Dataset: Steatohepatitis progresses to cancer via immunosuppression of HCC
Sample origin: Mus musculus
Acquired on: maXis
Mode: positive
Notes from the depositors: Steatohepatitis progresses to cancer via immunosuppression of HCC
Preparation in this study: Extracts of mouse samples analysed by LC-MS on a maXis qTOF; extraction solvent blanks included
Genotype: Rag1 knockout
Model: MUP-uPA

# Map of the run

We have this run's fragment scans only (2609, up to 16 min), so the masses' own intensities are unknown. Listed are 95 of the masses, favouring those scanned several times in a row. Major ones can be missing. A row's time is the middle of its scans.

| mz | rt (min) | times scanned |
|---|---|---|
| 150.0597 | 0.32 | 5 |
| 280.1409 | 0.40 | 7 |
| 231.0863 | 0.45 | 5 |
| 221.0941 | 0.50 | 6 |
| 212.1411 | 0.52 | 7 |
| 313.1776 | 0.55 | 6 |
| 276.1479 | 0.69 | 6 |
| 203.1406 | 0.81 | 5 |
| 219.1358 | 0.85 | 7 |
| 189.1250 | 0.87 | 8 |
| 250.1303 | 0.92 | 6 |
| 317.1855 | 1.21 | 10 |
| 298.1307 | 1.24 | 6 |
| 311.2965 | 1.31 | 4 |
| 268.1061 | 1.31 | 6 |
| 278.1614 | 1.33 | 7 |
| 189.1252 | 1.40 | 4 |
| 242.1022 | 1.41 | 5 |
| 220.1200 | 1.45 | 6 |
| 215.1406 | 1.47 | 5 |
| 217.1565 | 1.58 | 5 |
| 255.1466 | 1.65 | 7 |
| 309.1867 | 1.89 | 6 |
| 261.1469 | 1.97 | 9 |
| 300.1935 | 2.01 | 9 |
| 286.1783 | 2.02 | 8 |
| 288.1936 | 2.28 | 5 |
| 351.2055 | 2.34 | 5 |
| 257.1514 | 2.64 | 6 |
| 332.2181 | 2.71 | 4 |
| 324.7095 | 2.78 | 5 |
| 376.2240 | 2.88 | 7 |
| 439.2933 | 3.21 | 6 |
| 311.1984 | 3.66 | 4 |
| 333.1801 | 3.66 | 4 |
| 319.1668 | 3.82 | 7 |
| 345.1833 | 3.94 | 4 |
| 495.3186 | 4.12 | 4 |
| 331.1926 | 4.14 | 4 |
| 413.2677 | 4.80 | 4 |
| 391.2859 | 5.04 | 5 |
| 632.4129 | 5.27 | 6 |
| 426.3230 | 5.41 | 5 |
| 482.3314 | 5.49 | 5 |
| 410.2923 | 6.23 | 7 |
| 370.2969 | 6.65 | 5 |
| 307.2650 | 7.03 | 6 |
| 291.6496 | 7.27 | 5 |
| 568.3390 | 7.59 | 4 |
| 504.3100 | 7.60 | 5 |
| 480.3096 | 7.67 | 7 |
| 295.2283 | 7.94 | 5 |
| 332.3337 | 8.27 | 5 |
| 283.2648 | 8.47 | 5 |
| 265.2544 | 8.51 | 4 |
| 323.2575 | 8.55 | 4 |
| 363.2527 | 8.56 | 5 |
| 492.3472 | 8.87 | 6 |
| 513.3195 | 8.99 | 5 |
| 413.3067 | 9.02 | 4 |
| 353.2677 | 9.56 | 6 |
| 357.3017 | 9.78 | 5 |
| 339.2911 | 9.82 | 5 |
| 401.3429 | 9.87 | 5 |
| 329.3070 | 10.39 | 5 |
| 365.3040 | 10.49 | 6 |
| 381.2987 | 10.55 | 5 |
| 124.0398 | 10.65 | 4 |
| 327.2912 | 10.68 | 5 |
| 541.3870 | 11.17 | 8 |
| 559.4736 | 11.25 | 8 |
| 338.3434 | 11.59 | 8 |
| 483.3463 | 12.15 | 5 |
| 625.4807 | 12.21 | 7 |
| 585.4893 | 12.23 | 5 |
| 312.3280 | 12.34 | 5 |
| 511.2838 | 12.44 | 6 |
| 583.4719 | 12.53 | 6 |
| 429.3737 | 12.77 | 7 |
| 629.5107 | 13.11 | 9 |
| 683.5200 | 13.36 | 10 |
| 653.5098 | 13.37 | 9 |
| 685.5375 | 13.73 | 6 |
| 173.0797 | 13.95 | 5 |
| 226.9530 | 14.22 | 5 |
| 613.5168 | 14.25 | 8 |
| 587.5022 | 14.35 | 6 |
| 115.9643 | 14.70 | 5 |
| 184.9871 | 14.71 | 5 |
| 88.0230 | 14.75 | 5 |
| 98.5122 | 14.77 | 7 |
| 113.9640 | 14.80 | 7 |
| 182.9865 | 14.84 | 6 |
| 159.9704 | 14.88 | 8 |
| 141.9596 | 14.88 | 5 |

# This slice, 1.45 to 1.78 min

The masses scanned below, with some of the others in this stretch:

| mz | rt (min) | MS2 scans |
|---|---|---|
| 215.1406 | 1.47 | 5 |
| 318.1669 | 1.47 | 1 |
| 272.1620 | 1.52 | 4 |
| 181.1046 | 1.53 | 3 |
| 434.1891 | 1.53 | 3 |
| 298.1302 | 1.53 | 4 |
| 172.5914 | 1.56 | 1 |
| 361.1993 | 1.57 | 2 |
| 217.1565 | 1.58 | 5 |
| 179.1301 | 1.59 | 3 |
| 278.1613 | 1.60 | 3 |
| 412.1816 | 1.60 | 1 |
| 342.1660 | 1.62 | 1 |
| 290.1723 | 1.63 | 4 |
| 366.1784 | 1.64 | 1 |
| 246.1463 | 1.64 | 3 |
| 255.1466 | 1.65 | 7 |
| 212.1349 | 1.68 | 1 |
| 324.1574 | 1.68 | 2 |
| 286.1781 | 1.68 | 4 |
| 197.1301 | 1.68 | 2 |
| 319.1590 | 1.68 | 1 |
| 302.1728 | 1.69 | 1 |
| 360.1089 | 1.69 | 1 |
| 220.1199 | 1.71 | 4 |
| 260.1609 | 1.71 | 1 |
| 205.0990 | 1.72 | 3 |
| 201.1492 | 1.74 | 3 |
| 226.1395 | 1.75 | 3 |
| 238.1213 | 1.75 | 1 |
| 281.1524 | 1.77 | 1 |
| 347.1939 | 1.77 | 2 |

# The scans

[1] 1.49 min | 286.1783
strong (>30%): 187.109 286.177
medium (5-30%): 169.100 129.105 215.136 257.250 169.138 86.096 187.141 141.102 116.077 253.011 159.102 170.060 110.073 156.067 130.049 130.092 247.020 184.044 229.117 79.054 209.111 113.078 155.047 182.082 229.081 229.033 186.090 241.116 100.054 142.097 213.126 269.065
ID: Tentatively Ala-Pro-Val, CC(N)C(=O)N1CCCC1C(=O)NC(C(=O)O)C(C)C or a related isomer (C13H23N3O4, [M+H]+). This scan alone may not settle the call. Confidence 0.53.
Assigned peaks: 79.054 = C6H7+; 86.096 = C5H12N+; 110.073 = C5H8N3+; 129.105 = C6H13N2O+; 130.049 = C5H8NO3+; 141.102 = C7H13N2O+; 142.097 = C6H12N3O+; 155.047 = C6H7N2O3+; 156.067 = C7H10NO3+; 159.102 = C8H15O3+; 169.100 = C8H13N2O2+; 182.082 = C9H12NO3+; 186.090 = C7H12N3O3+; 187.109 = C8H15N2O3+ loss of C5H9NO; 213.126 = C10H17N2O3+ loss of C3H7NO; 229.117 = C10H17N2O4+ loss of C3H7N; 286.177 = C13H24N3O4+ precursor

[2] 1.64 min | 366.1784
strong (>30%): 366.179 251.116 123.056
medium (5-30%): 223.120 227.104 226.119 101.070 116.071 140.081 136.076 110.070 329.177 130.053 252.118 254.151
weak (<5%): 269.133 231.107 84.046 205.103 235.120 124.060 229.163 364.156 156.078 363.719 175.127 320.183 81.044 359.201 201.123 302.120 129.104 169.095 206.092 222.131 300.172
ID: Ion formula probably C16H24N5O5+. Confidence 0.61.
Structure candidates for C16H23N5O5 [M+H]+, most likely first: NC(=O)CCC(NC(=O)CCc1cnc[nH]1)C(=O)N1CCCC1C(=O)O (in silico) 19%; something else 81%
Assigned peaks: 81.044 = C4H5N2+; 84.046 = C4H6NO+; 110.070 = C5H8N3+; 116.071 = C5H10NO2+; 123.056 = C6H7N2O+; 129.104 = C6H13N2O+; 136.076 = C8H10NO+; 140.081 = C6H10N3O+; 156.078 = C6H10N3O2+; 201.123 = C9H17N2O3+; 206.092 = C10H12N3O2+; 223.120 = C10H15N4O2+; 226.119 = C10H16N3O3+; 227.104 = C10H15N2O4+; 235.120 = C11H15N4O2+; 251.116 = C11H15N4O3+; 254.151 = C12H20N3O3+; 366.179 = C16H24N5O5+ precursor

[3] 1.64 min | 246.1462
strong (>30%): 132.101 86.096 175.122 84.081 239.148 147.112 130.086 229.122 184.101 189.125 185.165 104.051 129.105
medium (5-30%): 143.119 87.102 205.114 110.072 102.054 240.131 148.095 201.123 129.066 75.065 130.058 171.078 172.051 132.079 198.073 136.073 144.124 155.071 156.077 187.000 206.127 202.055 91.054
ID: Neutral losses: NH3 to 229.122. Ranked ion formulas (unconfirmed): C10H20N3O4+, score 0.84. Top candidate: [M+H]+ of C10H19N3O4. If C10H20N3O4+: assigned ions: 229.122 C10H17N2O4+, 201.123 C9H17N2O3+, 189.125 C8H17N2O3+, 171.078 C7H11N2O3+, 156.077 C6H10N3O2+, 155.071 C8H11O3+, 143.119 C7H15N2O+, 136.073 C3H10N3O3+, 132.101 C6H14NO2+, 130.086 C6H12NO2+, 129.105 C6H13N2O+, 129.066 C5H9N2O2+, 110.072 C5H8N3+, 104.051 C7H6N+, 102.054 C4H8NO2+, 91.054 C7H7+, 86.096 C5H12N+, 84.081 C5H10N+. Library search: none.

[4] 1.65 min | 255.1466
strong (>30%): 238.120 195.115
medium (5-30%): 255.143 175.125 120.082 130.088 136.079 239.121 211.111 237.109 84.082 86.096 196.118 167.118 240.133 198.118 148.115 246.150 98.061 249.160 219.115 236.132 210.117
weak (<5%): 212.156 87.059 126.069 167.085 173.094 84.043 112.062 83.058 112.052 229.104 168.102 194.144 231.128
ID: C11H19N4O3+; most likely C11H18N4O3 as [M+H]+. No structure assigned. This scan alone may not settle the call. Confidence 0.73.
Structure candidates for C11H18N4O3 [M+H]+, most likely first: NC(=O)NCCCC1NC(=O)C2CCCN2C1=O (in silico) 20%; something else 80%
Assigned peaks: 84.082 = C5H10N+; 86.096 = C5H12N+; 98.061 = C5H8NO+; 120.082 = C8H10N+; 130.088 = C6H12NO2+; 148.115 = C10H14N+; 167.118 = C9H15N2O+ loss of C2H4N2O2; 173.094 = C7H13N2O3+ loss of C4H6N2; 195.115 = C10H15N2O2+ loss of CH4N2O; 211.111 = C10H15N2O3+ loss of CH4N2; 238.120 = C11H16N3O3+ loss of NH3

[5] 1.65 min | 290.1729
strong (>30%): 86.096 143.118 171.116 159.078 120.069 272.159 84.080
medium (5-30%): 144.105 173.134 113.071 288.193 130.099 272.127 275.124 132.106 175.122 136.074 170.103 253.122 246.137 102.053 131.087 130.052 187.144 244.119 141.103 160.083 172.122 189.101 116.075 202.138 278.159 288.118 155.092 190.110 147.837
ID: Fragments with one fitting formula: 86.096 C5H12N+, 84.080 C5H10N+. Often a marker: 86.096 (leucine or isoleucine immonium), 84.080 (lysine or pipecolate immonium); isomers are possible. Ranked ion formulas (unconfirmed): C12H24N3O5+, score 0.42. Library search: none.

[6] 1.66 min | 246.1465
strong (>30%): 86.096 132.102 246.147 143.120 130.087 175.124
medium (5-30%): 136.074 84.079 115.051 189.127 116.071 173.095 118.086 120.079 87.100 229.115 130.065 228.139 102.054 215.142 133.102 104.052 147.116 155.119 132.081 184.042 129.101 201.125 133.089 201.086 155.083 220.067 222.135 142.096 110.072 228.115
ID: C10H20N3O4+; most likely C10H19N3O4 as [M+H]+. No structure assigned. Confidence 0.88.
Structure candidates for C10H19N3O4 [M+H]+, most likely first: Gly-Gly-Ile, CCC(C)C(NC(=O)CNC(=O)CN)C(=O)O 38%; Gly-Gly-Leu, CC(C)CC(NC(=O)CNC(=O)CN)C(=O)O 5%; something else 57%
Assigned peaks: 86.096 = C5H12N+; 102.054 = C4H8NO2+; 104.052 = C7H6N+; 110.072 = C5H8N3+; 115.051 = C4H7N2O2+; 116.071 = C5H10NO2+; 118.086 = C5H12NO2+; 129.101 = C6H13N2O+; 130.065 = C9H8N+; 130.087 = C6H12NO2+; 132.081 = C9H10N+; 132.102 = C6H14NO2+; 143.120 = C7H15N2O+; 155.083 = C7H11N2O2+ loss of C3H9NO2; 155.119 = C8H15N2O+ loss of C2H5NO3; 189.127 = C8H17N2O3+ loss of C2H3NO; 201.125 = C9H17N2O3+ loss of CH3NO; 246.147 = C10H20N3O4+ precursor

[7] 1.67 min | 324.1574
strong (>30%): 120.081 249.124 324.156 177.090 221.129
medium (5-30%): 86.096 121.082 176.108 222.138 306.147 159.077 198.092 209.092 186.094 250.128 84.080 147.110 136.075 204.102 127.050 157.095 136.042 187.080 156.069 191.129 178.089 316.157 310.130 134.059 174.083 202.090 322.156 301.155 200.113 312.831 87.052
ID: Tentatively Phe-Thr-Gly, CC(O)C(NC(=O)C(N)Cc1ccccc1)C(=O)NCC(=O)O or a related isomer (C15H21N3O5, [M+H]+). Confidence 0.51.
Assigned peaks: 84.080 = C5H10N+; 86.096 = C5H12N+; 120.081 = C8H10N+; 127.050 = C5H7N2O2+; 134.059 = C8H8NO+; 136.075 = C8H10NO+; 159.077 = C6H11N2O3+; 176.108 = C11H14NO+; 178.089 = C10H12NO2+; 186.094 = C12H12NO+; 191.129 = C9H19O4+; 198.092 = C13H12NO+; 204.102 = C12H14NO2+; 209.092 = C10H13N2O3+; 221.129 = C12H17N2O2+; 249.124 = C13H17N2O3+ loss of C2H5NO2; 306.147 = C15H20N3O4+ loss of H2O; 324.156 = C15H22N3O5+ precursor

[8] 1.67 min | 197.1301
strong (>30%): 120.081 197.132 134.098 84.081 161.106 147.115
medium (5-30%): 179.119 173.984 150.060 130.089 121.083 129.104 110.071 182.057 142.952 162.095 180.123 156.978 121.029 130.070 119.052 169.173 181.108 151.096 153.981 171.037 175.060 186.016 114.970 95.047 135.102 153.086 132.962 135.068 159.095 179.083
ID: Ion formula probably C10H17N2O2+. Confidence 0.59.
Assigned peaks: 84.081 = C5H10N+; 120.081 = C8H10N+ loss of C2H7NO2; 129.104 = C6H13N2O+ loss of C4H4O; 134.098 = C9H12N+ loss of CH5NO2; 147.115 = C6H15N2O2+ loss of C4H2; 179.119 = C10H15N2O+ loss of H2O; 197.132 = C10H17N2O2+ precursor

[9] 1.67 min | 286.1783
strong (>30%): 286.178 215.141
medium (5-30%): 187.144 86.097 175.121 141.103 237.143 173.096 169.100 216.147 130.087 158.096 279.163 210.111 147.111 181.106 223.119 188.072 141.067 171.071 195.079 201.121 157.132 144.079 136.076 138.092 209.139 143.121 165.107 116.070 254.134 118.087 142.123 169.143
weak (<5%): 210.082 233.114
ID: Tentatively Ala-Pro-Val, CC(N)C(=O)N1CCCC1C(=O)NC(C(=O)O)C(C)C or a related isomer (C13H23N3O4, [M+H]+). Confidence 0.56. Class: Carboxylic acids and derivatives. This scan alone may not settle the call.
Assigned peaks: 86.097 = C5H12N+; 116.070 = C5H10NO2+; 118.087 = C5H12NO2+; 130.087 = C6H12NO2+; 136.076 = C8H10NO+; 138.092 = C8H12NO+; 141.067 = C6H9N2O2+; 141.103 = C7H13N2O+; 142.123 = C8H16NO+; 158.096 = C11H12N+; 173.096 = C12H13O+; 187.144 = C9H19N2O2+ loss of C4H5NO2; 215.141 = C10H19N2O3+ loss of C3H5NO; 286.178 = C13H24N3O4+ precursor

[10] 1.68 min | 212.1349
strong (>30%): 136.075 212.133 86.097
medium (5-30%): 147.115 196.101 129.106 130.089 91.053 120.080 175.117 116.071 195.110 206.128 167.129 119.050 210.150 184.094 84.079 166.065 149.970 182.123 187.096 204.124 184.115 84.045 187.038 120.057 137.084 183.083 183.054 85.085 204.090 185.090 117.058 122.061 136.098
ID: Neutral losses: NH3 to 195.110. Fragments with one fitting formula: 86.097 C5H12N+. Often a marker: 86.097 (leucine or isoleucine immonium); isomers are possible. No formula scored well. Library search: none.

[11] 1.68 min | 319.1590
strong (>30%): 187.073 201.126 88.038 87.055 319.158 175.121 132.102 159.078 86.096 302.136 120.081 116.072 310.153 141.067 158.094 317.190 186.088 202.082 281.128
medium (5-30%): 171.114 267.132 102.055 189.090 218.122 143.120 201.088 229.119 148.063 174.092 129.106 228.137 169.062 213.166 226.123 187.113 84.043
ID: Fragments with one fitting formula: 116.072 C5H10NO2+, 102.055 C4H8NO2+, 88.038 C3H6NO2+, 87.055 C3H7N2O+, 86.096 C5H12N+. Often a marker: 86.096 (leucine or isoleucine immonium); isomers are possible. No formula scored well. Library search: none.

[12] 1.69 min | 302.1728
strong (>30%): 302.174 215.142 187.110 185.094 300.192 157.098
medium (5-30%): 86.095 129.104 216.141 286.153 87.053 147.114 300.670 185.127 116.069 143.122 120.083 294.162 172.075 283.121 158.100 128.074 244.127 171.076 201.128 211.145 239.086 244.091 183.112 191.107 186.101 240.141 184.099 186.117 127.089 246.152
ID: Ion formula probably C13H24N3O5+. This scan alone may not settle the call. Confidence 0.74.
Structure candidates for C13H23N3O5 [M+H]+, most likely first: Val-Ser-Pro, CC(C)C(N)C(=O)NC(CO)C(=O)N1CCCC1C(=O)O 24%; Val-Pro-Ser, CC(C)C(N)C(=O)N1CCCC1C(=O)NC(CO)C(=O)O 15%; something else 61%
Assigned peaks: 86.095 = C5H12N+; 120.083 = C8H10N+; 127.089 = C6H11N2O+; 129.104 = C6H13N2O+; 147.114 = C6H15N2O2+; 157.098 = C7H13N2O2+; 171.076 = C7H11N2O3+; 183.112 = C9H15N2O2+; 184.099 = C9H14NO3+; 185.094 = C8H13N2O3+; 185.127 = C9H17N2O2+; 187.110 = C8H15N2O3+; 191.107 = C12H15O2+; 211.145 = C11H19N2O2+ loss of C2H5NO3; 215.142 = C10H19N2O3+ loss of C3H5NO2; 302.174 = C13H24N3O5+ precursor

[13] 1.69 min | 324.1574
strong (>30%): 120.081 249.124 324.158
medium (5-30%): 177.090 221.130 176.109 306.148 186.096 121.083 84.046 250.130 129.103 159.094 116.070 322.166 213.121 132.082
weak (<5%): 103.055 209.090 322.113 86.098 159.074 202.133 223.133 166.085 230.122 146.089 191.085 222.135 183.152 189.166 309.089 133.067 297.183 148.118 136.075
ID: Tentatively Phe-Thr-Gly, CC(O)C(NC(=O)C(N)Cc1ccccc1)C(=O)NCC(=O)O or a related isomer (C15H21N3O5, [M+H]+). Confidence 0.51.
Assigned peaks: 84.046 = C4H6NO+; 86.098 = C5H12N+; 103.055 = C8H7+; 116.070 = C5H10NO2+; 120.081 = C8H10N+; 129.103 = C6H13N2O+; 132.082 = C9H10N+; 159.094 = C10H11N2+; 176.109 = C11H14NO+; 221.130 = C12H17N2O2+; 249.124 = C13H17N2O3+ loss of C2H5NO2; 306.148 = C15H20N3O4+ loss of H2O; 324.158 = C15H22N3O5+ precursor

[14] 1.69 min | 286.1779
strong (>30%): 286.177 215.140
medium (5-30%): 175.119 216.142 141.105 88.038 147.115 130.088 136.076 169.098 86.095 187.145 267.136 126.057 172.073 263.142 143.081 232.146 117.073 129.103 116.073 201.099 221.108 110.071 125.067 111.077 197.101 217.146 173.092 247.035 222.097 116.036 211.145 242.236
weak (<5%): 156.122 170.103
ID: Tentatively Ala-Pro-Val, CC(N)C(=O)N1CCCC1C(=O)NC(C(=O)O)C(C)C or a related isomer (C13H23N3O4, [M+H]+). Confidence 0.57. Class: Carboxylic acids and derivatives. This scan alone may not settle the call.
Assigned peaks: 86.095 = C5H12N+; 88.038 = C3H6NO2+; 110.071 = C5H8N3+; 116.036 = C4H6NO3+; 116.073 = C5H10NO2+; 126.057 = C6H8NO2+; 129.103 = C6H13N2O+; 130.088 = C6H12NO2+; 136.076 = C8H10NO+; 143.081 = C6H11N2O2+; 147.115 = C6H15N2O2+; 169.098 = C8H13N2O2+; 172.073 = C6H10N3O3+; 173.092 = C7H13N2O3+; 187.145 = C9H19N2O2+ loss of C4H5NO2; 211.145 = C11H19N2O2+ loss of C2H5NO2; 215.140 = C10H19N2O3+ loss of C3H5NO; 232.146 = C13H18N3O+ loss of 3 H2O; 286.177 = C13H24N3O4+ precursor

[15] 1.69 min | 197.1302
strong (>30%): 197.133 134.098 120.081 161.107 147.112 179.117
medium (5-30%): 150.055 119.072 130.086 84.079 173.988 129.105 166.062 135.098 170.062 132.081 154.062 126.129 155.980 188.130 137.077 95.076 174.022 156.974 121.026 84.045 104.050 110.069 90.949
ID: Ranked ion formulas (unconfirmed): C10H17N2O2+, score 0.77. If C10H17N2O2+: assigned product ions: 179.117 C10H15N2O+, 161.107 C10H13N2+, 134.098 C9H12N+, 132.081 C9H10N+, 130.086 C6H12NO2+, 126.129 C8H16N+, 120.081 C8H10N+, 104.050 C7H6N+, 84.045 C4H6NO+. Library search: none.

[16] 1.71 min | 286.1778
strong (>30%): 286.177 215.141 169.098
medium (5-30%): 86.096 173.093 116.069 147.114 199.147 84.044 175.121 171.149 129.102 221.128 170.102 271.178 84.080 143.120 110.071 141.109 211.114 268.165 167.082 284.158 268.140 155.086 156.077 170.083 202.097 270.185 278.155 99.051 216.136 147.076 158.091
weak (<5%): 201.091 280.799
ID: Tentatively Ala-Pro-Val, CC(N)C(=O)N1CCCC1C(=O)NC(C(=O)O)C(C)C or a related isomer (C13H23N3O4, [M+H]+). This scan alone may not settle the call. Confidence 0.59.
Assigned peaks: 84.044 = C4H6NO+; 84.080 = C5H10N+; 86.096 = C5H12N+; 110.071 = C5H8N3+; 116.069 = C5H10NO2+; 129.102 = C6H13N2O+; 143.120 = C7H15N2O+; 147.076 = C5H11N2O3+; 147.114 = C6H15N2O2+; 155.086 = C12H11+; 156.077 = C6H10N3O2+; 167.082 = C8H11N2O2+; 169.098 = C8H13N2O2+; 170.083 = C8H12NO3+; 171.149 = C9H19N2O+; 173.093 = C7H13N2O3+; 199.147 = C10H19N2O2+ loss of C3H5NO2; 215.141 = C10H19N2O3+ loss of C3H5NO; 216.136 = C9H18N3O3+ loss of C4H6O; 221.128 = C12H17N2O2+; 268.165 = C13H22N3O3+ loss of H2O; 286.177 = C13H24N3O4+ precursor

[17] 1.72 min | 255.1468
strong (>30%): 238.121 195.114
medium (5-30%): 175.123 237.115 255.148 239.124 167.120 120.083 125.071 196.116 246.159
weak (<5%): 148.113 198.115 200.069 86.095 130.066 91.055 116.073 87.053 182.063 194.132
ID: C11H19N4O3+; most likely C11H18N4O3 as [M+H]+. No structure assigned. Confidence 0.75.
Structure candidates for C11H18N4O3 [M+H]+, most likely first: NC(=O)NCCCC1NC(=O)C2CCCN2C1=O (in silico) 22%; something else 78%
Assigned peaks: 120.083 = C8H10N+; 125.071 = C6H9N2O+; 148.113 = C10H14N+; 167.120 = C9H15N2O+ loss of C2H4N2O2; 195.114 = C10H15N2O2+ loss of CH4N2O; 238.121 = C11H16N3O3+ loss of NH3; 255.148 = C11H19N4O3+ precursor

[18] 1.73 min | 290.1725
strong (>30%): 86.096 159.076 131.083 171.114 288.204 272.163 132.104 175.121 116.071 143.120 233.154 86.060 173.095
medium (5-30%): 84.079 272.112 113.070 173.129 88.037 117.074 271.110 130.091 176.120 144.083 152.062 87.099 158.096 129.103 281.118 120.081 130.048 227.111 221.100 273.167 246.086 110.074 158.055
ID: Neutral losses: H2O to 272.163. Ranked ion formulas (unconfirmed): C12H24N3O5+, score 0.84. Top candidate: [M+H]+ of C12H23N3O5. If C12H24N3O5+: fragments: 272.163 C12H22N3O4+, 233.154 C10H21N2O4+, 176.120 C10H14N3+, 173.129 C8H17N2O2+, 171.114 C8H15N2O2+, 159.076 C6H11N2O3+, 158.096 C11H12N+, 158.055 C5H8N3O3+, 144.083 C10H10N+, 143.120 C7H15N2O+, 132.104 C6H14NO2+, 131.083 C5H11N2O2+, 129.103 C6H13N2O+, 120.081 C8H10N+, 116.071 C5H10NO2+, 113.070 C5H9N2O+, 86.096 C5H12N+, 86.060 C4H8NO+. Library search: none.

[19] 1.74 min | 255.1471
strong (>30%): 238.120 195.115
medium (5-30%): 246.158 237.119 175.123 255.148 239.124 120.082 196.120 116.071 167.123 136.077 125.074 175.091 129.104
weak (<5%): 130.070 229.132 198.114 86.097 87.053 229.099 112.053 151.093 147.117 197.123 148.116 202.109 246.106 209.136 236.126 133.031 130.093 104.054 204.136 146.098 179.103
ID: C11H19N4O3+; most likely C11H18N4O3 as [M+H]+. No structure assigned. Confidence 0.72.
Structure candidates for C11H18N4O3 [M+H]+, most likely first: NC(=O)NCCCC1NC(=O)C2CCCN2C1=O (in silico) 22%; something else 78%
Assigned peaks: 116.071 = C5H10NO2+; 120.082 = C8H10N+; 129.104 = C6H13N2O+; 136.077 = C8H10NO+; 195.115 = C10H15N2O2+ loss of CH4N2O; 229.132 = C9H17N4O3+ loss of C2H2; 238.120 = C11H16N3O3+ loss of NH3; 255.148 = C11H19N4O3+ precursor

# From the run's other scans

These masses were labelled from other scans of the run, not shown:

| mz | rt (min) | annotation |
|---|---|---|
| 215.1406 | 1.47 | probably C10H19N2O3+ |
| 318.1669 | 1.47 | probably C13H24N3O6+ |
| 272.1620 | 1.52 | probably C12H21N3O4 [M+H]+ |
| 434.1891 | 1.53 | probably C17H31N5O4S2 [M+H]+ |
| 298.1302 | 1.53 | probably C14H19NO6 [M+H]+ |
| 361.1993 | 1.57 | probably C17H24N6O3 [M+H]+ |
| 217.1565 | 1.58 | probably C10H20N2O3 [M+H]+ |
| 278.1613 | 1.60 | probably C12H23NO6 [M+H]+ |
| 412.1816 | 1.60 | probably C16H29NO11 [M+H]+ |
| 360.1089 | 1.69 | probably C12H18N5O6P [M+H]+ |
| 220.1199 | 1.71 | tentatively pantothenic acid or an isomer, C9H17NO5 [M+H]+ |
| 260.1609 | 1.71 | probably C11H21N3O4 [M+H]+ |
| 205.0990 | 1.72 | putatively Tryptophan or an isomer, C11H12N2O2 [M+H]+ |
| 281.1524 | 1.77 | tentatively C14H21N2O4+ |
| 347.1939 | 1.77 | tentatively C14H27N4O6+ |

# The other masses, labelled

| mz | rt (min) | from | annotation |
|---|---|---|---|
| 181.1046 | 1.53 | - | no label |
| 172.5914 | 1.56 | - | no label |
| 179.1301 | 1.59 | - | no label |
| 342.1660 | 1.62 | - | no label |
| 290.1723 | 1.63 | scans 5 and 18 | no label |
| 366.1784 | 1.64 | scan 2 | tentatively C16H24N5O5+ |
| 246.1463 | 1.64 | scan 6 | probably C10H19N3O4 [M+H]+ |
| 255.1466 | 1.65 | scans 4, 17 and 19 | probably C11H18N4O3 [M+H]+ |
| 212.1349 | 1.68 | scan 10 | no label |
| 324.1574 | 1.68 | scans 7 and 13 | tentatively Phe-Thr-Gly or an isomer, C15H21N3O5 [M+H]+ |
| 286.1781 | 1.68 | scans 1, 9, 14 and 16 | tentatively Ala-Pro-Val or an isomer, C13H23N3O4 [M+H]+ |
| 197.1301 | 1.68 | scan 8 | tentatively C10H17N2O2+ |
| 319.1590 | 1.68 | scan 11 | no label |
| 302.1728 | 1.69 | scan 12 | tentatively C13H24N3O5+ |
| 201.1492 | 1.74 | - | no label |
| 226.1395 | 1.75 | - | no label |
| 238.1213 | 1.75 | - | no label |